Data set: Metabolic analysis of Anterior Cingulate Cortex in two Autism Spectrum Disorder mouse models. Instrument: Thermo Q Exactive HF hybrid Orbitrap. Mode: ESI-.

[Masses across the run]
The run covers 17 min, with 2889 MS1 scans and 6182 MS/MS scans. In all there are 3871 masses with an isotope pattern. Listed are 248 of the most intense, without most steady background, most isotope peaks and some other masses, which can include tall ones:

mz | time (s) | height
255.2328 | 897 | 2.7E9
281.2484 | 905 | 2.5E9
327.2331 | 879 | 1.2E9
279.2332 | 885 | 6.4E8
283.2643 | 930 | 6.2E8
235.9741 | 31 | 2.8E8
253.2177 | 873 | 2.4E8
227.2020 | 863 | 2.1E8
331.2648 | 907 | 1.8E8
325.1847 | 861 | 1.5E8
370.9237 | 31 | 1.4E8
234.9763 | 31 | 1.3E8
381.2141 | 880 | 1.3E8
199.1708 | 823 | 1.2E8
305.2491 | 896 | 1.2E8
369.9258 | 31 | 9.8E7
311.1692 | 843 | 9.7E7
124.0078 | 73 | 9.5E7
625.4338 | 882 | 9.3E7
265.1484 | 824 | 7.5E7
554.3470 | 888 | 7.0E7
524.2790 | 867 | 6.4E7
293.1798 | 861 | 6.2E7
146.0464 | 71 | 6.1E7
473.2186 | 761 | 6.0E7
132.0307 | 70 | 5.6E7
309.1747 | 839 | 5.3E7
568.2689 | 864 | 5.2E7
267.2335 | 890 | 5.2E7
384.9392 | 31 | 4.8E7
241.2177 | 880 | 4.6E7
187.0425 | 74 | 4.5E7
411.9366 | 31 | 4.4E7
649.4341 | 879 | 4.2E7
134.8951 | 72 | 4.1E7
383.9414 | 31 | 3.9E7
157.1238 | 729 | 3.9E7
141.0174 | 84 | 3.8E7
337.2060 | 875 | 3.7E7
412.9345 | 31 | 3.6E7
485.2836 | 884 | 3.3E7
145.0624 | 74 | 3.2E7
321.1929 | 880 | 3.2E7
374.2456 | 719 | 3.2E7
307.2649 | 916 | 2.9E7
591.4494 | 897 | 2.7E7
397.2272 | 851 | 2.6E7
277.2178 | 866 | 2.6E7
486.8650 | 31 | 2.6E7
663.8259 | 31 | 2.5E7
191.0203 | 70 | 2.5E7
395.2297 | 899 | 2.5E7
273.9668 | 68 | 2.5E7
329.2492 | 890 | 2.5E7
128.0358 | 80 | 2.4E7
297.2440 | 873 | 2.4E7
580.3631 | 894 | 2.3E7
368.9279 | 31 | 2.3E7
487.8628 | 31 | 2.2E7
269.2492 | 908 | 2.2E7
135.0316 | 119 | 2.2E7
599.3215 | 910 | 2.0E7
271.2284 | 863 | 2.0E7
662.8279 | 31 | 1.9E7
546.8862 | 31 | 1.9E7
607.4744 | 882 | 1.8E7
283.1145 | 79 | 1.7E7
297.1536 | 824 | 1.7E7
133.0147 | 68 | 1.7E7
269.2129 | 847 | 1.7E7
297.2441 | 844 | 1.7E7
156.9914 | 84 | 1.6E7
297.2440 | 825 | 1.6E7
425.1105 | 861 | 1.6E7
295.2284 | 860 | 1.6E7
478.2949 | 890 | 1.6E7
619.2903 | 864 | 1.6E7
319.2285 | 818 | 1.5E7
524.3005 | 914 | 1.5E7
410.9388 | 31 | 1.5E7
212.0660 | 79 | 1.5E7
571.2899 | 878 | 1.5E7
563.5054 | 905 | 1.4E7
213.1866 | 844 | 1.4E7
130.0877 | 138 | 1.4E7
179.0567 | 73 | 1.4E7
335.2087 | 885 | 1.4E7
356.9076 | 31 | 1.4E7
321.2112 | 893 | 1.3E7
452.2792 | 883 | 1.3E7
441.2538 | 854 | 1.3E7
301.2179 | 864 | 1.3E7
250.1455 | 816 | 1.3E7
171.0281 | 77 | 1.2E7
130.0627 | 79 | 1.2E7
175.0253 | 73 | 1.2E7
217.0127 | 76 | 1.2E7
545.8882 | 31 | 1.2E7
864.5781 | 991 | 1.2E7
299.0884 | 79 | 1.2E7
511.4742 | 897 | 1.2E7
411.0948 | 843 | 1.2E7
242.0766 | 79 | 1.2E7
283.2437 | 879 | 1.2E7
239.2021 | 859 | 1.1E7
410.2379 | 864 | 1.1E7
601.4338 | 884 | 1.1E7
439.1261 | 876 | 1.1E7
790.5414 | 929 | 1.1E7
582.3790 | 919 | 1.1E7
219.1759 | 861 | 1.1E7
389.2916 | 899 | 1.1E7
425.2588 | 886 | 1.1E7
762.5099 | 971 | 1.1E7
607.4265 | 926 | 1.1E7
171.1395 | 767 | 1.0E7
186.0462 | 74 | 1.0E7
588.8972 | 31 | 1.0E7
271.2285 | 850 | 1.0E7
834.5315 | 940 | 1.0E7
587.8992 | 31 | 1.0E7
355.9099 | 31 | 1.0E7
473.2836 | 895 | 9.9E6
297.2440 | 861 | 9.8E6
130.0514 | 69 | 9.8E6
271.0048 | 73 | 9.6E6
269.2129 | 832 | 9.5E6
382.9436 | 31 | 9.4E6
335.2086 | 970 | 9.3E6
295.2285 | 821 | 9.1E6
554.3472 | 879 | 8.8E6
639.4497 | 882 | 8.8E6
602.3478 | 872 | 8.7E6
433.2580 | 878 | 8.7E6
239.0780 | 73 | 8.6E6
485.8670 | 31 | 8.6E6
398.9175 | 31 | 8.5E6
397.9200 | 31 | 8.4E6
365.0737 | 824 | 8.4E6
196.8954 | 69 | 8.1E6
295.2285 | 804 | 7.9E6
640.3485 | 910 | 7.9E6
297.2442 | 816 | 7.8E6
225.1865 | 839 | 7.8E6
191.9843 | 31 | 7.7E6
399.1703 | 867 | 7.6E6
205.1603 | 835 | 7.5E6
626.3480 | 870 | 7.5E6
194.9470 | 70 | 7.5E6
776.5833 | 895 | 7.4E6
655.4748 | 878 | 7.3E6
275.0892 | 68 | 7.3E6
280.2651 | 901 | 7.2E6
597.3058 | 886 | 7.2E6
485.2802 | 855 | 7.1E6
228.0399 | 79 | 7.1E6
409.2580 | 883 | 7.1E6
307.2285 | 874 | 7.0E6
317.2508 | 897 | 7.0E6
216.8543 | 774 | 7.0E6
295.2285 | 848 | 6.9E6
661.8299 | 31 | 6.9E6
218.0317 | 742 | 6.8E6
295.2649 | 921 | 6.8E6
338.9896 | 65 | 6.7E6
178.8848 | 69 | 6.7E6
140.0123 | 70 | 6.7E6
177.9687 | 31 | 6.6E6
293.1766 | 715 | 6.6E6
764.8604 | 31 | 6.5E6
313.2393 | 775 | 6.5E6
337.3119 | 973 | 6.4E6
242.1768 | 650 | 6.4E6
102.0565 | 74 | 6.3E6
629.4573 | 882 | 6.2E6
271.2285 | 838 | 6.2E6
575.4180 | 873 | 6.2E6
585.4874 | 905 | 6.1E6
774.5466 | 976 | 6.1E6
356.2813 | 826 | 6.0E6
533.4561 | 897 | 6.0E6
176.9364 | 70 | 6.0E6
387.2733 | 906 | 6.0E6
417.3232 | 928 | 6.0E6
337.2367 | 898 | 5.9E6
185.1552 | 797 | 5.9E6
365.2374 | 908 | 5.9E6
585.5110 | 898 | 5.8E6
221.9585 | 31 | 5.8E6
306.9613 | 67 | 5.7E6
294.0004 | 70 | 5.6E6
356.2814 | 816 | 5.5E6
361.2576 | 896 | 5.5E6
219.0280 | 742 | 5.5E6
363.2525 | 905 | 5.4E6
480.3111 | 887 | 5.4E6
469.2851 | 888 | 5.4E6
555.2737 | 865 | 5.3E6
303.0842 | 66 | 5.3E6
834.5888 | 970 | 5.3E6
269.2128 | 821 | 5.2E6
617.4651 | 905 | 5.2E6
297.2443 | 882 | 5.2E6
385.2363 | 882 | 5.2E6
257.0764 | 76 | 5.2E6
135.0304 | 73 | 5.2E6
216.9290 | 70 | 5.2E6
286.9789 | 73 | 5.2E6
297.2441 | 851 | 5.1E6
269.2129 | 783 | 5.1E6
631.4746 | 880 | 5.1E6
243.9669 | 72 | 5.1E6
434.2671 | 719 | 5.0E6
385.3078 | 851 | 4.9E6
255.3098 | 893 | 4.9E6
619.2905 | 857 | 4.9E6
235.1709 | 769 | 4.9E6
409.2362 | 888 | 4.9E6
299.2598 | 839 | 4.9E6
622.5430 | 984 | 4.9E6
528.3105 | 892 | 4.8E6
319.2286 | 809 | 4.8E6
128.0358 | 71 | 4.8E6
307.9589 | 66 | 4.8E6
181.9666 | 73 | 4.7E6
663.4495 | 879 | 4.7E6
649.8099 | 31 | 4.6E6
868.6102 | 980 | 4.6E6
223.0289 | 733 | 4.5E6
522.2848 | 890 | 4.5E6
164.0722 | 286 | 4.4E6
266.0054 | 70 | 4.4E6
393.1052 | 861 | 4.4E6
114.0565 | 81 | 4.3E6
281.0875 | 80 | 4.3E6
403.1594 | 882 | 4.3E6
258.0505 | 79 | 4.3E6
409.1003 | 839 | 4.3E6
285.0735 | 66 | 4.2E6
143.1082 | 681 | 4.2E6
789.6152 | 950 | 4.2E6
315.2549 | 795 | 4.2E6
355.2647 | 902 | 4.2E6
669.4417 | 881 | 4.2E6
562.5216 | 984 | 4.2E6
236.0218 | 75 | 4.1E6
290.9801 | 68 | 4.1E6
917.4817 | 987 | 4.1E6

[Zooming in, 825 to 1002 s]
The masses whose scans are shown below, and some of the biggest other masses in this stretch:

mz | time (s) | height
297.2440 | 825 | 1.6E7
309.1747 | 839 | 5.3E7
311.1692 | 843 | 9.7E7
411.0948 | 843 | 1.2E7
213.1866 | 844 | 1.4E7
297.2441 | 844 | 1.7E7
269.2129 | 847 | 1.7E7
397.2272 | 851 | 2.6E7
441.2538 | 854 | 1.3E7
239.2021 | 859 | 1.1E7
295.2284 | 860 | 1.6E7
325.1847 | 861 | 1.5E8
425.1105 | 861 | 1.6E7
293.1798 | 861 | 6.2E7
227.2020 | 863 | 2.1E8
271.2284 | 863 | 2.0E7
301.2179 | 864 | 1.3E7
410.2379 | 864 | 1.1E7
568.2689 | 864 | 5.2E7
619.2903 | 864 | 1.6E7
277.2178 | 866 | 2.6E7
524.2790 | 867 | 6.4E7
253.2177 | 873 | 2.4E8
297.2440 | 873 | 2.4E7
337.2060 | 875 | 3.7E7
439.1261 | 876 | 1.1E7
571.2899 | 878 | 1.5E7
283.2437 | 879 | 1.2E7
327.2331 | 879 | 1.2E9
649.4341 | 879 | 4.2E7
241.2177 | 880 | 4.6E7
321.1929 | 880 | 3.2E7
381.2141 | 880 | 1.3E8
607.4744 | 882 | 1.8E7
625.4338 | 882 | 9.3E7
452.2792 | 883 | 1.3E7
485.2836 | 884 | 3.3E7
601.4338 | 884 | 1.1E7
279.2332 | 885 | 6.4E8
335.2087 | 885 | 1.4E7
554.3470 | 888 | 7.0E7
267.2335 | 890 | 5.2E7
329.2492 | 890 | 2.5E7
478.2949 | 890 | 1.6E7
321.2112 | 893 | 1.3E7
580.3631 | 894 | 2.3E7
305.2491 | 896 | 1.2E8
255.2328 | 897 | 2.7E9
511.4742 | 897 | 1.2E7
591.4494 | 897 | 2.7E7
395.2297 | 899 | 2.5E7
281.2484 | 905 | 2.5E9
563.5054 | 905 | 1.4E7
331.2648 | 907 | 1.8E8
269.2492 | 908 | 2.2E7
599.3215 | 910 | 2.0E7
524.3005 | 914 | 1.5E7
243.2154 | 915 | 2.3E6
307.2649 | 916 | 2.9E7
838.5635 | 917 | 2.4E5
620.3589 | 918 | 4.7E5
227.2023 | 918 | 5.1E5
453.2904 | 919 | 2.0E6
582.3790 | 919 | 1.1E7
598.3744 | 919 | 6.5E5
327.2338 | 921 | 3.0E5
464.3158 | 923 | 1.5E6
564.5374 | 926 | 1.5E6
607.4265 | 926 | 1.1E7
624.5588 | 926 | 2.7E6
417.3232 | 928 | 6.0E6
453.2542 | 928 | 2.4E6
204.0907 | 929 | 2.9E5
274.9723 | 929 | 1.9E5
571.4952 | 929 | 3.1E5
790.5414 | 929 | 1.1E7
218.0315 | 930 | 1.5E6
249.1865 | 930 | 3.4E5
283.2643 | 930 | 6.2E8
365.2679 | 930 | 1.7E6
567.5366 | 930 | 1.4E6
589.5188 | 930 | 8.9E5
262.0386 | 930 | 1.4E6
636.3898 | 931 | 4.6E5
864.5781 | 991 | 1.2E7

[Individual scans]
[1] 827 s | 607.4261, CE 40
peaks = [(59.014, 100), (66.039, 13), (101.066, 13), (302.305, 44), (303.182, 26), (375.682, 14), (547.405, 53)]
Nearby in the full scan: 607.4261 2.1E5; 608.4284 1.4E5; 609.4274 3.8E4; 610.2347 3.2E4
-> Precursor loses C2H4O2 to 547.405. No confident formula. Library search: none.

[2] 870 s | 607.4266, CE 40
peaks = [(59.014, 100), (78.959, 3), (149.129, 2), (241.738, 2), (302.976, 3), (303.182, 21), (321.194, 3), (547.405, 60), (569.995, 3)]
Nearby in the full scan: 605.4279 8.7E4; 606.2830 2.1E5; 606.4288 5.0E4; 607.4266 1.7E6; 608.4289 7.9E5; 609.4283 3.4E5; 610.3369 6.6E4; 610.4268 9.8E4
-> Precursor loses C2H4O2 to 547.405. No confident formula. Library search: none.

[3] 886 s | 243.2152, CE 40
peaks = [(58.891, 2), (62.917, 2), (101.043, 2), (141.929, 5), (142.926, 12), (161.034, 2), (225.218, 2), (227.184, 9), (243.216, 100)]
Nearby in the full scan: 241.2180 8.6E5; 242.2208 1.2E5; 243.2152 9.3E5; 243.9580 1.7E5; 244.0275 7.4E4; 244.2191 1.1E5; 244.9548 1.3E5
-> Best ion formula, uncertain: C15H29O2-. The selected precursor is its M+2 isotope peak.

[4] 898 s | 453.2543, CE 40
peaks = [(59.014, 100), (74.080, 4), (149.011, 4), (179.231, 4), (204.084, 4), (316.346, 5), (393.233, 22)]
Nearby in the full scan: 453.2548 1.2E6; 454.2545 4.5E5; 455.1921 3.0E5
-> Precursor loses C2H4O2 to 393.233. No confident formula. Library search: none.

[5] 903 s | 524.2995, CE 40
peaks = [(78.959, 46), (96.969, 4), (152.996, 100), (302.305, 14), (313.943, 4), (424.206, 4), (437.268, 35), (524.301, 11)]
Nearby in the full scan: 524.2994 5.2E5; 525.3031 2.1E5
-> Composition C24H47NO9P-; not identified further.
Peaks:
  524.301 = C24H47NO9P- precursor
  437.268 = C21H42O7P- loss of C3H5NO2
  152.996 = C3H6O5P-
  96.969 = H2O4P-
  78.959 = O3P-

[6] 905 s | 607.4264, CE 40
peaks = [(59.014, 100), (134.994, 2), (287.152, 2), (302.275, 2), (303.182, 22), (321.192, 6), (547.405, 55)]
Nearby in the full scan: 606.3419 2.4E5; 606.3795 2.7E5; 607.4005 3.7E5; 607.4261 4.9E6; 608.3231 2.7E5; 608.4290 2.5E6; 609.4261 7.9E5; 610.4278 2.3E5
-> Precursor loses C2H4O2 to 547.405. No confident formula. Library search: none.

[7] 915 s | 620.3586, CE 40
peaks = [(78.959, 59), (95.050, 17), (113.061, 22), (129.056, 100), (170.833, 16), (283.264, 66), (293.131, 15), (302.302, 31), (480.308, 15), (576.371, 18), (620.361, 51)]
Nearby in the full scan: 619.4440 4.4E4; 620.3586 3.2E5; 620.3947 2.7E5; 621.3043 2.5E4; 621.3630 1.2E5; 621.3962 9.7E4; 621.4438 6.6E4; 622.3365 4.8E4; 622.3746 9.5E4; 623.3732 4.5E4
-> Best ion formula, uncertain: C30H55NO10P-. Another ion of the same compound would help confirm this.
Peaks:
  620.361 = C30H55NO10P- precursor
  576.371 = C29H55NO8P- loss of CO2
  293.131 = C16H22O3P-
  283.264 = C18H35O2-
  129.056 = C6H9O3-
  113.061 = C6H9O2-
  95.050 = C6H7O-
  78.959 = O3P-

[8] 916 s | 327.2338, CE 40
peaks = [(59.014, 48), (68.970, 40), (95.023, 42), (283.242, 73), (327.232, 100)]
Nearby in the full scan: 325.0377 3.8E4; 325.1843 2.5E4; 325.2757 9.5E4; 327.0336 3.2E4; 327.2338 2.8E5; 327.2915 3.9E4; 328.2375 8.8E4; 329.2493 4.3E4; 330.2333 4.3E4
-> Best ion formula, uncertain: C22H31O2-. This scan alone may not settle the call.

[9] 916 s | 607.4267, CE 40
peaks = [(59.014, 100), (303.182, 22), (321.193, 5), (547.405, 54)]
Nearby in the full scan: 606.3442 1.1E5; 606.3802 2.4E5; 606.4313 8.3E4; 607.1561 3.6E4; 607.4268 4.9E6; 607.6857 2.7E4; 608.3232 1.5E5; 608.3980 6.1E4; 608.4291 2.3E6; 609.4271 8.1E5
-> Precursor loses C2H4O2 to 547.405. No confident formula. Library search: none.

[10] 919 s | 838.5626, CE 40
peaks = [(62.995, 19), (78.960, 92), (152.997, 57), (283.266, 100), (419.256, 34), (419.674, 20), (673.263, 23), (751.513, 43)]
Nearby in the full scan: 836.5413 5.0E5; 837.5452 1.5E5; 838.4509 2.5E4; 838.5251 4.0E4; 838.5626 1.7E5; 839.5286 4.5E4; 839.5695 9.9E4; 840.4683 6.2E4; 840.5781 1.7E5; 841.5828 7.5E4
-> Ion C46H81NO10P-, likely [M-H]- of C46H82NO10P; structure open. Likely class: Glycerophospholipids.
Peaks:
  283.266 = C18H35O2-
  152.997 = C3H6O5P-
  78.960 = O3P-

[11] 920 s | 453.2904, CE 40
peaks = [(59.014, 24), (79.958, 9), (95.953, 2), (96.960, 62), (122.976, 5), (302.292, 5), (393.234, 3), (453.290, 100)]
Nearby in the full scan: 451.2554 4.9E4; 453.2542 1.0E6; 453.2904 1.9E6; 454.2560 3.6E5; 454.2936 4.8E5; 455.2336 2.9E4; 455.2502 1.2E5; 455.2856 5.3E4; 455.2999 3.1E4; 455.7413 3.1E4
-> Ion C22H45O7S-, likely [M-H]- of C22H46O7S; structure open.
Candidates for C22H46O7S [M-H]-, with the chance of each:
  2-[2-(2-hexadecoxyethoxy)ethoxy]ethyl hydrogen sulfate, CCCCCCCCCCCCCCCCOCCOCCOCCOS(=O)(=O)O: 0.43
  none of these: 0.57
Peaks:
  453.290 = C22H45O7S- precursor
  393.234 = C19H37O6S- loss of C3H8O
  122.976 = C2H3O4S-
  96.960 = HO4S-
  59.014 = C2H3O2-

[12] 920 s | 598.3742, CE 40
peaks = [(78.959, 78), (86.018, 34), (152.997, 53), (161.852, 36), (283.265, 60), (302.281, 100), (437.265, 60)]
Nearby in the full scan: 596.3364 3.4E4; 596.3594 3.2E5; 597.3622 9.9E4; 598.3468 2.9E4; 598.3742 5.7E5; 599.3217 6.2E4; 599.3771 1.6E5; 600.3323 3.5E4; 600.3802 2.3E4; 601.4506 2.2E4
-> Best ion formula, uncertain: C28H57NO10P-. Another ion of the same compound would help confirm this.

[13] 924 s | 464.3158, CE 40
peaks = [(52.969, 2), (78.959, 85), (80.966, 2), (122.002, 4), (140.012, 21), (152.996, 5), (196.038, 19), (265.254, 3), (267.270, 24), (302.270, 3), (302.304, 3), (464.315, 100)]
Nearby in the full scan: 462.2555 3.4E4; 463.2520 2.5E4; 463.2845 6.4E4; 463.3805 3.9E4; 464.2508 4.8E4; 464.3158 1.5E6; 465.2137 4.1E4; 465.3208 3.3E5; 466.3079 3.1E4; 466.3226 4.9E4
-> Composition C23H47NO6P-; not identified further.
Peaks:
  464.315 = C23H47NO6P- precursor
  267.270 = C18H35O-
  196.038 = C5H11NO5P-
  152.996 = C3H6O5P-
  140.012 = C2H7NO4P-
  122.002 = C2H5NO3P-
  78.959 = O3P-

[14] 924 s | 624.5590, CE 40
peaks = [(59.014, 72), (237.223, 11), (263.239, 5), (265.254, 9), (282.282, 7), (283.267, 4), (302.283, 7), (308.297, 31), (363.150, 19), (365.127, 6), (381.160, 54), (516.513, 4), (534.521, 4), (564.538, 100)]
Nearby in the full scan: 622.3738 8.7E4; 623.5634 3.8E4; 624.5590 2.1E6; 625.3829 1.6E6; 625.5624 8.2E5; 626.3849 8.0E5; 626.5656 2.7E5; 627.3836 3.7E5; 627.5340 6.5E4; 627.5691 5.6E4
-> Composition C38H74NO5-; not identified further.
Peaks:
  564.538 = C36H70NO3- loss of C2H4O2
  308.297 = C20H38NO-
  282.282 = C18H36NO-
  265.254 = C18H33O-
  263.239 = C18H31O-
  237.223 = C16H29O-
  59.014 = C2H3O2-

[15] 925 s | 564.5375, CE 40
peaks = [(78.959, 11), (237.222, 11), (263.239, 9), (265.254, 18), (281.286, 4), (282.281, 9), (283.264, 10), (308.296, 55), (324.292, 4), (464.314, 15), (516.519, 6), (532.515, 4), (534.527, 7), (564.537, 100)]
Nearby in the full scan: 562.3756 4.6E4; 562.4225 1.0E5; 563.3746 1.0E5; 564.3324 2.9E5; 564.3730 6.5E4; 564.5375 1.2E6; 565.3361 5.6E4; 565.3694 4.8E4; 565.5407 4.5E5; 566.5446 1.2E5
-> Appears at about the same time as scan 14, which has this ion among its fragments, so it may be a piece broken off in the ion source. Without that clue: Tentatively the lipid Cer 36:1;O2 (C36H71NO3, [M-H]-).
Peaks:
  564.537 = C36H70NO3- precursor
  534.527 = C35H68NO2- loss of CH2O
  324.292 = C20H38NO2-
  308.296 = C20H38NO-
  282.281 = C18H36NO-
  281.286 = C19H37O-
  265.254 = C18H33O-
  263.239 = C18H31O-
  237.222 = C16H29O-

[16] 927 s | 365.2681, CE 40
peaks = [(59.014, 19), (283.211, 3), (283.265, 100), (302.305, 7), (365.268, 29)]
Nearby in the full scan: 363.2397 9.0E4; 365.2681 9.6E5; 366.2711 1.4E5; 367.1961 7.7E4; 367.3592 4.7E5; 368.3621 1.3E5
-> Best ion formula, uncertain: C20H38NaO4-. Another ion of the same compound would help confirm this.
Peaks:
  365.268 = C20H38NaO4- precursor
  283.265 = C18H35O2- loss of C2H3NaO2
  59.014 = C2H3O2-

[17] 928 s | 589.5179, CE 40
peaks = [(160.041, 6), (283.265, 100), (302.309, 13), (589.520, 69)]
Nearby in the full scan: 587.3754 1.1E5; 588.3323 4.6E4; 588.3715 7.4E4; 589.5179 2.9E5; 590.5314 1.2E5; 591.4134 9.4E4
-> Best ion formula, uncertain: C36H70NaO4-. Another ion of the same compound would help confirm this.
Peaks:
  589.520 = C36H70NaO4- precursor
  283.265 = C18H35O2-

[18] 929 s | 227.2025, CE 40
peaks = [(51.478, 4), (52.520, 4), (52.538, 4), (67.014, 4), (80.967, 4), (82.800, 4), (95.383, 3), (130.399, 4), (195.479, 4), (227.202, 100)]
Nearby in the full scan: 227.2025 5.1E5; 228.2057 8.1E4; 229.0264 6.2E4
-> Composition C14H27O2-; not identified further. This scan alone may not settle the call.

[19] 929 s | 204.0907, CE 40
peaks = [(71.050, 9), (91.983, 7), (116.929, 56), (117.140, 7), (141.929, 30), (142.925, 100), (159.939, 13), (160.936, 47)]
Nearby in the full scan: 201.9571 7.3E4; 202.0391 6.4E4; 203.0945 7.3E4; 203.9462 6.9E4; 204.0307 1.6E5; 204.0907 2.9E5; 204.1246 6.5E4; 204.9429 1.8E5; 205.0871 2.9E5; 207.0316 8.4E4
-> No confident formula. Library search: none. The spectrum may be mixed.

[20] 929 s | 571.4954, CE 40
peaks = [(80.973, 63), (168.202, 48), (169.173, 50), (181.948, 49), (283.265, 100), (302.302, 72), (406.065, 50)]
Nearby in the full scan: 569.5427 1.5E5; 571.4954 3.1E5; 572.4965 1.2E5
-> Best ion formula, uncertain: C34H67O6-. Some main peaks are unassigned, so the spectrum may be mixed.

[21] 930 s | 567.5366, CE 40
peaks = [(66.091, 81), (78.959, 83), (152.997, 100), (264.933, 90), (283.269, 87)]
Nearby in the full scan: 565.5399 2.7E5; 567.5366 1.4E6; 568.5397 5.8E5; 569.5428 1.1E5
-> Composition C36H71O4-; not identified further. This scan alone may not settle the call. Some main peaks are unassigned, so the spectrum may be mixed.

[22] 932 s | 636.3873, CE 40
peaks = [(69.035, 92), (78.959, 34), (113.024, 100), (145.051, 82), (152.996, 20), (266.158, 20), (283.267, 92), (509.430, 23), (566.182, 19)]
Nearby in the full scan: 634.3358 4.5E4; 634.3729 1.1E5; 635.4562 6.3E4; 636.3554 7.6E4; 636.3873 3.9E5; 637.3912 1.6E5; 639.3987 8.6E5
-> Ion C31H59NO10P-, likely [M-H]- of C31H60NO10P; structure open.
Peaks:
  152.996 = C3H6O5P-
  145.051 = C6H9O4-
  113.024 = C5H5O3-
  78.959 = O3P-
  69.035 = C4H5O-

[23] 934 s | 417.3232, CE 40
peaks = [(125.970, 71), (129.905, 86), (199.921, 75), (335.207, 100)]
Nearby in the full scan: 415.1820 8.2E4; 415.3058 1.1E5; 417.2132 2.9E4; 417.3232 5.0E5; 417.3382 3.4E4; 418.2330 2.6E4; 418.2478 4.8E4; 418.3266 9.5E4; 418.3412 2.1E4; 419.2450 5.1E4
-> Best ion formula, uncertain: C23H45O6-. This scan alone may not settle the call. Some main peaks are unassigned, so the spectrum may be mixed.

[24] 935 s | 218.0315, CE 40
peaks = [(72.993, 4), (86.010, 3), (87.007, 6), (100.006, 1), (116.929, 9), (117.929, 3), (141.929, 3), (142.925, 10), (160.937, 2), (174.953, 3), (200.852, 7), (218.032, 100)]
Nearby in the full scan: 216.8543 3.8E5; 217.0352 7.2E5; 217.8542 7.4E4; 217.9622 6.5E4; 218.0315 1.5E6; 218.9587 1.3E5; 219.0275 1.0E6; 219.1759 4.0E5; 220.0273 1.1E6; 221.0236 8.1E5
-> Reads as inorganic or metal-containing ion.

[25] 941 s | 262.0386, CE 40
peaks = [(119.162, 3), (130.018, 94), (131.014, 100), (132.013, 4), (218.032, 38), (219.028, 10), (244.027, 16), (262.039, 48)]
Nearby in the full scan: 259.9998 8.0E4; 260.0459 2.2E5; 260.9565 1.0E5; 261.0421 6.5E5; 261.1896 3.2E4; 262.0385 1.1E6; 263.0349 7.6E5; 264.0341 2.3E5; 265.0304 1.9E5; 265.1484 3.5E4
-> Reads as metal adduct ion.

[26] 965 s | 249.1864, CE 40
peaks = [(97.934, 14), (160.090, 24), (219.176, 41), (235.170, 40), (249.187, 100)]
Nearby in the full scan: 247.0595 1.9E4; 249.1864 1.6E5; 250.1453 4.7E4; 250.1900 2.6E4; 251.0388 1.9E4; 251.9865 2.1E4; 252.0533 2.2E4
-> Ion C16H25O2-, likely [M-H]- of C16H26O2; structure open.
Candidates for C16H26O2 [M-H]-, with the chance of each:
  2,6-ditert-butyl-4-(methoxymethyl)phenol, COCc1cc(C(C)(C)C)c(O)c(C(C)(C)C)c1: 0.28
  4-(methoxymethyl)-2,6-bis(2-methylpropyl)phenol, COCc1cc(CC(C)C)c(O)c(CC(C)C)c1: 0.06
  Cc1cc(C(C)(C)CC(C)(C)C)cc(CO)c1O: 0.06
  2,6-di(butan-2-yl)-4-(methoxymethyl)phenol, CCC(C)c1cc(COC)cc(C(C)CC)c1O: 0.04
  none of these: 0.56
Peaks:
  249.187 = C16H25O2- precursor
  219.176 = C15H23O- loss of CH2O
  160.090 = C11H12O-•

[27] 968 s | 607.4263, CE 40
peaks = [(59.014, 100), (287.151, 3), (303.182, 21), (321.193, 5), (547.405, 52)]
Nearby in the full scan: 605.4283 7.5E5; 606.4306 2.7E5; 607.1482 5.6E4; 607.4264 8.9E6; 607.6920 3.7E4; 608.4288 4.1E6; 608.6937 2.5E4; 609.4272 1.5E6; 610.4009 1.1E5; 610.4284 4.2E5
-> Precursor loses C2H4O2 to 547.405. Formula candidates: C32H63O8S-, score 0.88. Under C32H63O8S-: fragments: 547.405 C30H59O6S-, 321.193 C15H29O7-, 303.182 C15H27O6-, 59.014 C2H3O2-. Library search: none.

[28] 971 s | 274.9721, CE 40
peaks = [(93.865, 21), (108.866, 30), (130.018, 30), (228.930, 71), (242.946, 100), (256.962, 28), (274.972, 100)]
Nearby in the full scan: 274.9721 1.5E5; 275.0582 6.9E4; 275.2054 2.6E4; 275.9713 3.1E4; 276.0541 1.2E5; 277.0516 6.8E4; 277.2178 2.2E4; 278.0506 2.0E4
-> Reads as inorganic or metal-containing ion.

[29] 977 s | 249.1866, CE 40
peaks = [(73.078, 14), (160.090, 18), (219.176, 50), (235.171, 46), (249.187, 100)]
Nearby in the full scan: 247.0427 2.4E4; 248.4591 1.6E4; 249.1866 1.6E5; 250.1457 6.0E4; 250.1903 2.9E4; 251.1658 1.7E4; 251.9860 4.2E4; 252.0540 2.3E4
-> Ion C16H25O2-, likely [M-H]- of C16H26O2; structure open.
Candidates for C16H26O2 [M-H]-, with the chance of each:
  2,6-ditert-butyl-4-(methoxymethyl)phenol, COCc1cc(C(C)(C)C)c(O)c(C(C)(C)C)c1: 0.28
  4-(methoxymethyl)-2,6-bis(2-methylpropyl)phenol, COCc1cc(CC(C)C)c(O)c(CC(C)C)c1: 0.06
  Cc1cc(C(C)(C)CC(C)(C)C)cc(CO)c1O: 0.06
  2,6-di(butan-2-yl)-4-(methoxymethyl)phenol, CCC(C)c1cc(COC)cc(C(C)CC)c1O: 0.04
  none of these: 0.56
Peaks:
  249.187 = C16H25O2- precursor
  235.171 = C15H23O2- loss of CH2
  219.176 = C15H23O- loss of CH2O
  160.090 = C11H12O-•

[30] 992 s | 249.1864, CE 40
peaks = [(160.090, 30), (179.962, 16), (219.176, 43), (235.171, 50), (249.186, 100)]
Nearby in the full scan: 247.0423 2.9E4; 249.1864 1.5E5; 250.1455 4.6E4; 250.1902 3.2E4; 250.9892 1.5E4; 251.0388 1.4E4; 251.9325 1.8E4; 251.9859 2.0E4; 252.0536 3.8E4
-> Ion C16H25O2-, likely [M-H]- of C16H26O2; structure open.
Candidates for C16H26O2 [M-H]-, with the chance of each:
  2,6-ditert-butyl-4-(methoxymethyl)phenol, COCc1cc(C(C)(C)C)c(O)c(C(C)(C)C)c1: 0.28
  4-(methoxymethyl)-2,6-bis(2-methylpropyl)phenol, COCc1cc(CC(C)C)c(O)c(CC(C)C)c1: 0.06
  Cc1cc(C(C)(C)CC(C)(C)C)cc(CO)c1O: 0.06
  2,6-di(butan-2-yl)-4-(methoxymethyl)phenol, CCC(C)c1cc(COC)cc(C(C)CC)c1O: 0.04
  none of these: 0.56
Peaks:
  249.186 = C16H25O2- precursor
  235.171 = C15H23O2- loss of CH2
  219.176 = C15H23O- loss of CH2O
  160.090 = C11H12O-•

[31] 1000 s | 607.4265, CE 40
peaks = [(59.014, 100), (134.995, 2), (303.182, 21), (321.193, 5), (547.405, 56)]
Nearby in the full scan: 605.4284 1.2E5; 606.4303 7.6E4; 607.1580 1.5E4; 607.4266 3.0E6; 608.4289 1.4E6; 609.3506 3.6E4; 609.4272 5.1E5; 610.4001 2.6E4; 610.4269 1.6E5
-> Precursor loses C2H4O2 to 547.405. Formula candidates: C32H63O8S-, score 0.89. Under C32H63O8S-: peaks explained: 547.405 C30H59O6S-, 321.193 C15H29O7-, 303.182 C15H27O6-, 59.014 C2H3O2-. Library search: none.

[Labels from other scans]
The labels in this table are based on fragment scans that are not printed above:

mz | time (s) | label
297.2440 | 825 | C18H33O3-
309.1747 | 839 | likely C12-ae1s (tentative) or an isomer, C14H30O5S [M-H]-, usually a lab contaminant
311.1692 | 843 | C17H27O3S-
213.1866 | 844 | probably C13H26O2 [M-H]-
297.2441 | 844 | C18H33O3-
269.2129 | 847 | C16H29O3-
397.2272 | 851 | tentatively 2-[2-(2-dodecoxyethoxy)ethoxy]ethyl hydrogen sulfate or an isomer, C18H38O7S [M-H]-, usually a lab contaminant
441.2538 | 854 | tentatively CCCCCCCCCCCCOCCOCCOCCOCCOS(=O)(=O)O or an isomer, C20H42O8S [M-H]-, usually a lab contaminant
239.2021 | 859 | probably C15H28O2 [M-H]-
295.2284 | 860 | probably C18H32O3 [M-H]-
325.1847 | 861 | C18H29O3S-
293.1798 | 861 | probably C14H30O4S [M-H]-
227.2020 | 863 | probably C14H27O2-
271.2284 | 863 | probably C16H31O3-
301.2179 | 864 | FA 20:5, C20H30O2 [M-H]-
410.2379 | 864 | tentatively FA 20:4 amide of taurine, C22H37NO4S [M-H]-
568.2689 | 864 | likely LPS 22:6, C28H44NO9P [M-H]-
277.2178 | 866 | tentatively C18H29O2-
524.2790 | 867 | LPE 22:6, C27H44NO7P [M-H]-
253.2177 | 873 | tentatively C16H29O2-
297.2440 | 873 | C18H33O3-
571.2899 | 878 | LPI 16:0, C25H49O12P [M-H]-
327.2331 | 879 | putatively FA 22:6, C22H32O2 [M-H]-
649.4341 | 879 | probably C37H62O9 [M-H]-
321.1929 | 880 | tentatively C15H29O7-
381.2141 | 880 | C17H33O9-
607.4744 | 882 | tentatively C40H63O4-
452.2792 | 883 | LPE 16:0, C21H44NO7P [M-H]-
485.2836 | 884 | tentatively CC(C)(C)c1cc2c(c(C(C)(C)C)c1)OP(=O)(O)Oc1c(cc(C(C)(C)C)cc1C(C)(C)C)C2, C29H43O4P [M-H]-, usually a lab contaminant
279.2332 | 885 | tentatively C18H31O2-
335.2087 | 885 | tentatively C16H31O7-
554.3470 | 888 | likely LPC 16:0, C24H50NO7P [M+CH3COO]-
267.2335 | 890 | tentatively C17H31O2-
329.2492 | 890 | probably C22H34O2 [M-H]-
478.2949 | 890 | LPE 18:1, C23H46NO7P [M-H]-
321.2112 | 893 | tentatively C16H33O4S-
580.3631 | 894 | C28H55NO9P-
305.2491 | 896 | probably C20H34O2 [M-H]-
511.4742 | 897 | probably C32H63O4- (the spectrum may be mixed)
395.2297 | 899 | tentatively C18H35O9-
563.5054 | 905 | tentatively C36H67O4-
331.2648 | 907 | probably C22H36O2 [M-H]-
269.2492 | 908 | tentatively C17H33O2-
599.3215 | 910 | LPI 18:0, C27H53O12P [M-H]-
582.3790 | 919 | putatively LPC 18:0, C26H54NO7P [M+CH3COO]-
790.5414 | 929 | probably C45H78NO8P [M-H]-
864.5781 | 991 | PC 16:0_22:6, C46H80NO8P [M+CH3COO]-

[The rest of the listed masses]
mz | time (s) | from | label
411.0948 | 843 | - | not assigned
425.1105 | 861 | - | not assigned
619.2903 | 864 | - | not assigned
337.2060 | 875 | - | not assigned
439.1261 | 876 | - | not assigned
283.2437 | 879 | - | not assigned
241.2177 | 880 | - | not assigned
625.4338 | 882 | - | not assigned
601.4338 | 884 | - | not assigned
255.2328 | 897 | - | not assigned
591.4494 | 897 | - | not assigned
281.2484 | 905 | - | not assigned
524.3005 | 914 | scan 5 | C24H47NO9P-
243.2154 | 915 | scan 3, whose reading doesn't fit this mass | not assigned
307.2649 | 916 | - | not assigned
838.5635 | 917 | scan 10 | probably C46H82NO10P [M-H]-
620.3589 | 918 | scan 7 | tentatively C30H55NO10P-
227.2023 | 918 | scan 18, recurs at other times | probably C14H27O2- (perhaps background, or a peak's tail)
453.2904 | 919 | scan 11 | probably C22H46O7S [M-H]-
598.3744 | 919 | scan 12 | tentatively C28H57NO10P-
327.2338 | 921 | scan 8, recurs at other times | tentatively C22H31O2- (perhaps background, or a peak's tail)
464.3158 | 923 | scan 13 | C23H47NO6P-
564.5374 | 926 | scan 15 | tentatively Cer 36:1;O2, C36H71NO3 [M-H]-
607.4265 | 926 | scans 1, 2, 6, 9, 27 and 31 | not assigned
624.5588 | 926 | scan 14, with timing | probably [M+CH3COO]- of the molecule that gives 564.5374 (tentatively Cer 36:1;O2)
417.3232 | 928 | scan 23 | tentatively C23H45O6- (the spectrum may be mixed)
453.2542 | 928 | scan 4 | not assigned
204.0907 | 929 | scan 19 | not assigned
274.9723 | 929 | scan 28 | probably an inorganic or metal-containing ion
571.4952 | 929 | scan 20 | tentatively C34H67O6- (the spectrum may be mixed)
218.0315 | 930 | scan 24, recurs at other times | probably an inorganic or metal-containing ion (perhaps background, or a peak's tail)
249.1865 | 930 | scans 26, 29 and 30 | probably C16H26O2 [M-H]-
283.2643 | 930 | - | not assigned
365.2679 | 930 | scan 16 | tentatively C20H38NaO4-
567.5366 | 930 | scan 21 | probably C36H71O4- (the spectrum may be mixed)
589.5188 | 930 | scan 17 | tentatively C36H70NaO4-
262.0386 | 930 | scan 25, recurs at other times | probably a metal adduct ion (perhaps background, or a peak's tail)
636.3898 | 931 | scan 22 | probably C31H60NO10P [M-H]-

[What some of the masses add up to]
- At 926 s, 2 masses probably come from one molecule, tentatively Cer 36:1;O2 (C36H71NO3): 564.5374 [M-H]- and 624.5588 [M+CH3COO]-.